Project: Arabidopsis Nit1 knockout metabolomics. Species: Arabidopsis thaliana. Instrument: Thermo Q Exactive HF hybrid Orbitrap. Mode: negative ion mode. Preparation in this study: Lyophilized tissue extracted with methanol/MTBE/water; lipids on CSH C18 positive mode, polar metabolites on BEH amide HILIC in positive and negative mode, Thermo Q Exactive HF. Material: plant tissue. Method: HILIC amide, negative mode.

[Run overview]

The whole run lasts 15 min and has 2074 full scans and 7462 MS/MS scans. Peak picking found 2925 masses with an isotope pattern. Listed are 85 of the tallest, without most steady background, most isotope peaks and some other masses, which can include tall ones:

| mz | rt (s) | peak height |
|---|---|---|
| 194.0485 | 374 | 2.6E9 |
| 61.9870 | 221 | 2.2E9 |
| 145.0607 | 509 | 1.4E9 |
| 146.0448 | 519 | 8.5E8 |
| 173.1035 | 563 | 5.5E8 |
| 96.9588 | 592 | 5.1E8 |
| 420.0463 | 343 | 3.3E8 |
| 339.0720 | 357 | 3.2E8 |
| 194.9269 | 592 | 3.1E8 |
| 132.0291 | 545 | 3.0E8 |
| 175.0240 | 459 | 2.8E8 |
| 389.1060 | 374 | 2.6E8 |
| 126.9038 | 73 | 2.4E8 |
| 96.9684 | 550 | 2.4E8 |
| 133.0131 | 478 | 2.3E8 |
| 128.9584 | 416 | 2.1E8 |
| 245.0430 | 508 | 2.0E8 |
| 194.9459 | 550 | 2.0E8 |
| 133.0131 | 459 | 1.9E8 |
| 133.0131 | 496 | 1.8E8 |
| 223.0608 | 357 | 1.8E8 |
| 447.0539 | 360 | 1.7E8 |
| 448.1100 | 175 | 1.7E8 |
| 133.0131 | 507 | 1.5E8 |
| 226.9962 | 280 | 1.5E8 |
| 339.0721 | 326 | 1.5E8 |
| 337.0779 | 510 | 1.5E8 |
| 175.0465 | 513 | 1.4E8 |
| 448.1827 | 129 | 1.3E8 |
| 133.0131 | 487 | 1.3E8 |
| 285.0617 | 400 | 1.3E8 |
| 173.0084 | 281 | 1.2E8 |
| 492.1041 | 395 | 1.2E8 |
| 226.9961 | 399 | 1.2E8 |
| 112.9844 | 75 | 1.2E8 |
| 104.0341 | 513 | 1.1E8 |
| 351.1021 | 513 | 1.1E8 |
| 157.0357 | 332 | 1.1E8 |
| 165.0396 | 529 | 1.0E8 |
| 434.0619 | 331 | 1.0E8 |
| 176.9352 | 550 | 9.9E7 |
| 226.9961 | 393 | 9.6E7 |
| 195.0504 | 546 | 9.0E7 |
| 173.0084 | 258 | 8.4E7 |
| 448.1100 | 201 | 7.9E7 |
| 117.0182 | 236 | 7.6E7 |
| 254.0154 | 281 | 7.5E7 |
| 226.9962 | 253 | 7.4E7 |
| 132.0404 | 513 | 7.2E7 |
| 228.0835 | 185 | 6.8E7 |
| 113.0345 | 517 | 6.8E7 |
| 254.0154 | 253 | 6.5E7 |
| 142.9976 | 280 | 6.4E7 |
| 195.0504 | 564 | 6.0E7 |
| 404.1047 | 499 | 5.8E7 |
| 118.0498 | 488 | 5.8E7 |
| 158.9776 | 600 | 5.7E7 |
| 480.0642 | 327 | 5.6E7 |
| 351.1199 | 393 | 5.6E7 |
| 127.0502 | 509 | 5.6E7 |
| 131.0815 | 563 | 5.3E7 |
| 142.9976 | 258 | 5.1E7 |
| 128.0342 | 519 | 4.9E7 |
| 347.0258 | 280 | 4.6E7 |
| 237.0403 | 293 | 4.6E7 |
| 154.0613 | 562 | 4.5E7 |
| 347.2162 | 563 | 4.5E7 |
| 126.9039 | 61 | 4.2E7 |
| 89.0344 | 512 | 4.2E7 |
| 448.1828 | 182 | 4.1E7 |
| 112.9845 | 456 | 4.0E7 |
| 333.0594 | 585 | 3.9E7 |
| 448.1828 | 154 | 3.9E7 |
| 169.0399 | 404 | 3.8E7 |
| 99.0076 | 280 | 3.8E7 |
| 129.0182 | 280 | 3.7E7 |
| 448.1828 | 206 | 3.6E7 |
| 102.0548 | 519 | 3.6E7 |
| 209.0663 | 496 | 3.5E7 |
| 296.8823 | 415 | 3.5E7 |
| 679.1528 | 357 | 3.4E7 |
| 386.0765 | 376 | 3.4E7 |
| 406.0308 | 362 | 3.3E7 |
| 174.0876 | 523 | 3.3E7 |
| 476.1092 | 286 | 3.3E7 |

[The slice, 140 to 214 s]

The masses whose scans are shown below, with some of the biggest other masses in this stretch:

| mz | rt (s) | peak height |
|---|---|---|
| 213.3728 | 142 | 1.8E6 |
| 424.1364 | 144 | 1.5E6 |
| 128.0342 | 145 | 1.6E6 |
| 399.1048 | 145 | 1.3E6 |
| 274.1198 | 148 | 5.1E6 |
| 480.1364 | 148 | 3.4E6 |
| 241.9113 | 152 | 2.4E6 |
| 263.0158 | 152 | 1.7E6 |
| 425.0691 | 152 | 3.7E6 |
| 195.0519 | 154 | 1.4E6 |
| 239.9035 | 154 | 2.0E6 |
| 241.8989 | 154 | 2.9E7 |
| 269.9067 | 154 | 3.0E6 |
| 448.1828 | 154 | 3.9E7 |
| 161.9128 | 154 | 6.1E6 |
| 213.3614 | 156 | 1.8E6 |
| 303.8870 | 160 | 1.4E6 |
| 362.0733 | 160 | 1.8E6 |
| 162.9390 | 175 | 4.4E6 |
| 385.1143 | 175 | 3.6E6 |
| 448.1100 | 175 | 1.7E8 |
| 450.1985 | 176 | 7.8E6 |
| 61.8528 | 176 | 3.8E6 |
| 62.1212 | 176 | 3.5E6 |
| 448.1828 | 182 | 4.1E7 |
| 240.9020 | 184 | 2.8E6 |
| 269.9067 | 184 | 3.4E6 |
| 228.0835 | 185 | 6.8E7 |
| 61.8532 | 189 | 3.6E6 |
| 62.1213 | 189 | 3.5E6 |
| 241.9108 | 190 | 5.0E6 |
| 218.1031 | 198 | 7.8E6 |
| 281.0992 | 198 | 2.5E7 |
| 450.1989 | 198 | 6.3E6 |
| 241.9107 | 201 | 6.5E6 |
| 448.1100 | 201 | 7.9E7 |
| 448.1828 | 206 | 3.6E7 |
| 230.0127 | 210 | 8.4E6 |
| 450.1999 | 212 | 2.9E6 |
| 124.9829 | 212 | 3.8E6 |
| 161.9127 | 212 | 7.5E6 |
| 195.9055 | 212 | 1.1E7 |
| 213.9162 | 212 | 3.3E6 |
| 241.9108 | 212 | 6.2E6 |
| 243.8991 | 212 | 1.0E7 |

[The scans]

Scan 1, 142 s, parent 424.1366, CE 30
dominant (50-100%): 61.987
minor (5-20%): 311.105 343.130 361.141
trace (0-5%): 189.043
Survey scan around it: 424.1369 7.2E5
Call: Tentative formulas, best first: C16H27NO10P- 0.23. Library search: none.

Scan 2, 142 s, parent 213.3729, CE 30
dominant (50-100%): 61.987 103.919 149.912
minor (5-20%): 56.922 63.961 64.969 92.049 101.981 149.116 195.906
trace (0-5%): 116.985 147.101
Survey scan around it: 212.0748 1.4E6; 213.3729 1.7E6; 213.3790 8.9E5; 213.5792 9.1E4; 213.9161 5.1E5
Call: Likely inorganic or metal-containing ion.

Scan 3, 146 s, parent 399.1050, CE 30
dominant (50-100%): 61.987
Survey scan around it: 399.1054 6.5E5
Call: Tentative formulas, best first: C16H19N2O10- 0.24. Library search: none.

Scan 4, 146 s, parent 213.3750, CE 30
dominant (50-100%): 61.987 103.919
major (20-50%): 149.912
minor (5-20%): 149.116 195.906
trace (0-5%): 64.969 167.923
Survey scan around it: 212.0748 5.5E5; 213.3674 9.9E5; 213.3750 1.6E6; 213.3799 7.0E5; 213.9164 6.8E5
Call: Likely inorganic or metal-containing ion. The spectrum may be mixed.

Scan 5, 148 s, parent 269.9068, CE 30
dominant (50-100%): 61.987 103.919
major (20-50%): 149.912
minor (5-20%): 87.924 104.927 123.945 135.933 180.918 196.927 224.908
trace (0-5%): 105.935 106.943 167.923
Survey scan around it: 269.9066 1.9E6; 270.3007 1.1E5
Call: Likely inorganic or metal-containing ion.

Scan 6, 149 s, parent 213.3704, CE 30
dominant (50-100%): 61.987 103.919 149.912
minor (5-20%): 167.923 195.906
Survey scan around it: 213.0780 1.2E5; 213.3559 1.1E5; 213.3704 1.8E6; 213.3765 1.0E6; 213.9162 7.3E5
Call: Likely inorganic or metal-containing ion.

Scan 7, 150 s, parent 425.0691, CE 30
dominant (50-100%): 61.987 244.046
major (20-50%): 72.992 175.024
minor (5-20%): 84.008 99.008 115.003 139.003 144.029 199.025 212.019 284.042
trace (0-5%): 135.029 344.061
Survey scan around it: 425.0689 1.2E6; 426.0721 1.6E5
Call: Low-mass fragments fit 115.003 C4H3O4-, 99.008 C4H3O3-, 84.008 C3H2NO2-, 72.992 C2HO3-. Tentative formulas, best first: C12H18N4O11P- 0.27; C14H21N2O9S2- 0.09. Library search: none.

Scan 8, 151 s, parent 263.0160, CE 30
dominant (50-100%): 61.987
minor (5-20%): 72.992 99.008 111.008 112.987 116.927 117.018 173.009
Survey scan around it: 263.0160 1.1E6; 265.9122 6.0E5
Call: Best ion formula, uncertain: C7H7N2O9-.
Peak assignments:
- 72.992 C2HO3-
- 99.008 C4H3O3-
- 111.008 C5H3O3-
- 112.987 C4HO4-
- 117.018 C4H5O4-
- 173.009 C6H5O6- (loss of CH2N2O3)

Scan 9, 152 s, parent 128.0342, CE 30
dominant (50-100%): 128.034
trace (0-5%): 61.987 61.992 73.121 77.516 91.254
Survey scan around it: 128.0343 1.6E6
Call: Ion formula C5H6NO3-; adduct and structure open. A better scan would help confirm this.

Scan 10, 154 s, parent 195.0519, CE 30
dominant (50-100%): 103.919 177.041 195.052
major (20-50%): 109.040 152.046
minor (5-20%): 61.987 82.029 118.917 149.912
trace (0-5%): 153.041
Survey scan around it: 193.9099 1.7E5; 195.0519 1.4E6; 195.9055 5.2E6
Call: Best ion formula, uncertain: C7H7N4O3-.
Peak assignments:
- 82.029 C4H4NO-
- 109.040 C5H5N2O- (loss of C2H2N2O2)
- 152.046 C6H6N3O2- (loss of HNCO)
- 153.041 C5H5N4O2- (loss of C2H2O)
- 177.041 C7H5N4O2- (loss of H2O)
- 195.052 C7H7N4O3- (precursor)
Structure candidates for C7H8N4O3 [M-H]-, most likely first:
- CC(=O)C=Nc1c(N)[nH]c(=O)[nH]c1=O (in silico) 15%
- none of these 85%

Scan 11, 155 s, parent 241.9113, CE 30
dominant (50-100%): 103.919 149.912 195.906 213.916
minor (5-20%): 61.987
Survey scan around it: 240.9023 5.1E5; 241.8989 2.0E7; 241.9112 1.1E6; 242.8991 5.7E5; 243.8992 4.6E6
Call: Likely inorganic or metal-containing ion. The spectrum may be mixed.

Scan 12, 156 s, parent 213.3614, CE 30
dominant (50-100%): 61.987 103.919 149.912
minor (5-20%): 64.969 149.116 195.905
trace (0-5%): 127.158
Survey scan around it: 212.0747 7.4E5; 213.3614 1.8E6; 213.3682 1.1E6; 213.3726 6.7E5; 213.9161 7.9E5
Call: Likely inorganic or metal-containing ion.

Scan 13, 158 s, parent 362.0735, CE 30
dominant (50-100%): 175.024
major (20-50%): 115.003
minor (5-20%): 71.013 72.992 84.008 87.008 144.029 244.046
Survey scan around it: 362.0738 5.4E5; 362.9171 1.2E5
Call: Best ion formula, uncertain: C13H16NO11-.
Peak assignments:
- 71.013 C3H3O2-
- 72.992 C2HO3-
- 84.008 C3H2NO2-
- 87.008 C3H3O3-
- 115.003 C4H3O4-
- 144.029 C5H6NO4-
- 175.024 C6H7O6-

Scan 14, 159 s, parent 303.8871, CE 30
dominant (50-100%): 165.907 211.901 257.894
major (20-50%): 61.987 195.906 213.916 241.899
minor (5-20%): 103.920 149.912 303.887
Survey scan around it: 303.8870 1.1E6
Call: Likely inorganic or metal-containing ion.

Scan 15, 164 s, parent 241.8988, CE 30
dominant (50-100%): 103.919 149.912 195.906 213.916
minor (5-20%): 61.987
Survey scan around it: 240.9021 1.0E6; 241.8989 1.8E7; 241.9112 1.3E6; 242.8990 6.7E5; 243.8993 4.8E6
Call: Likely inorganic or metal-containing ion.

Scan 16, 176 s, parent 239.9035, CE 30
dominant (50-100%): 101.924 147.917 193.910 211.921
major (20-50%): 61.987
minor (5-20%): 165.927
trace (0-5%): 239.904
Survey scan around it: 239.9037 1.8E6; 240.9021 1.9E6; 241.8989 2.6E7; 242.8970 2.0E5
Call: Likely inorganic or metal-containing ion.

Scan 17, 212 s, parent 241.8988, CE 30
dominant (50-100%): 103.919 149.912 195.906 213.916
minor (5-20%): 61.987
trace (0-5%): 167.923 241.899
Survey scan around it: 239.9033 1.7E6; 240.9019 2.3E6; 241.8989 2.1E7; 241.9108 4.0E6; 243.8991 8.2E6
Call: Likely inorganic or metal-containing ion.

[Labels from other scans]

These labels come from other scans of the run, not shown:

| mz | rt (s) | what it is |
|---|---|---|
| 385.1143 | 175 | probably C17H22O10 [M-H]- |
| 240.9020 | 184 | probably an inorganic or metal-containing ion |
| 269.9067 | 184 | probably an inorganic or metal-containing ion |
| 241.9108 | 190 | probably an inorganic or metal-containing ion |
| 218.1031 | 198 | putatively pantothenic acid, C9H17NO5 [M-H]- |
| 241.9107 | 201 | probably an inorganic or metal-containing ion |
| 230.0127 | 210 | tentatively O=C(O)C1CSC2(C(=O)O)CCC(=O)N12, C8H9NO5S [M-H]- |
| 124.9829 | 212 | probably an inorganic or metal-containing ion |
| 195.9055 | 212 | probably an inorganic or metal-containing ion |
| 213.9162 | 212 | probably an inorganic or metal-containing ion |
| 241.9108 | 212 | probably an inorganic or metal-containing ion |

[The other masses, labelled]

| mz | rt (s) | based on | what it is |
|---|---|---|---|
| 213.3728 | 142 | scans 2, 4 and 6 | probably an inorganic or metal-containing ion |
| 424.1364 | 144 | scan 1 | unlabelled |
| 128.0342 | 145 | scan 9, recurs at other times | probably C5H6NO3- (perhaps background, or a peak's tail) |
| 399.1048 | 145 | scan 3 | unlabelled |
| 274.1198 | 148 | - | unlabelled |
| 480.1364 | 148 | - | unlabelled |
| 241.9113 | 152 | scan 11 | probably an inorganic or metal-containing ion |
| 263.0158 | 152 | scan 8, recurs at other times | tentatively C7H7N2O9- (perhaps background, or a peak's tail) |
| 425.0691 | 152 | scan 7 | unlabelled |
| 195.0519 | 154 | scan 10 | tentatively C7H7N4O3- |
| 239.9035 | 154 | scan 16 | probably an inorganic or metal-containing ion |
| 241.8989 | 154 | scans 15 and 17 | probably an inorganic or metal-containing ion |
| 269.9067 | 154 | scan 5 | probably an inorganic or metal-containing ion |
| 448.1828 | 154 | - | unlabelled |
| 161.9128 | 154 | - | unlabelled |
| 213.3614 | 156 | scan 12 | probably an inorganic or metal-containing ion |
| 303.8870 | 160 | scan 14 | probably an inorganic or metal-containing ion |
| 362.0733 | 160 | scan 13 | tentatively C13H16NO11- |
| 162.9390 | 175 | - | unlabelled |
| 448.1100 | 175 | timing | probably [M+NO3]- of the molecule that gives 385.1143 (C17H22O10) |
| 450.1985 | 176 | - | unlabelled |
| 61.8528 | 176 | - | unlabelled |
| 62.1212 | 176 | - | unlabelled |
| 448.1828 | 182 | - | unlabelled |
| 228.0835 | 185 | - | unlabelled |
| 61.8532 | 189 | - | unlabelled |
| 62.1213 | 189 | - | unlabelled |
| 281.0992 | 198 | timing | probably [M+NO3]- of the molecule that gives 218.1031 (putatively pantothenic acid) |
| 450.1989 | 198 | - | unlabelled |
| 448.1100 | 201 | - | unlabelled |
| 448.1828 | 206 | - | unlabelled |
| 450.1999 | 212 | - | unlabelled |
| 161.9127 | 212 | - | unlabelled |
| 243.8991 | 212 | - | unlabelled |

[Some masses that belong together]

- At 175 s, 2 masses probably come from one molecule, C17H22O10: 385.1143 [M-H]- and 448.1100 [M+NO3]-.
- At 198 s, 2 masses probably come from one molecule, putatively pantothenic acid (C9H17NO5): 218.1031 [M-H]- and 281.0992 [M+NO3]-.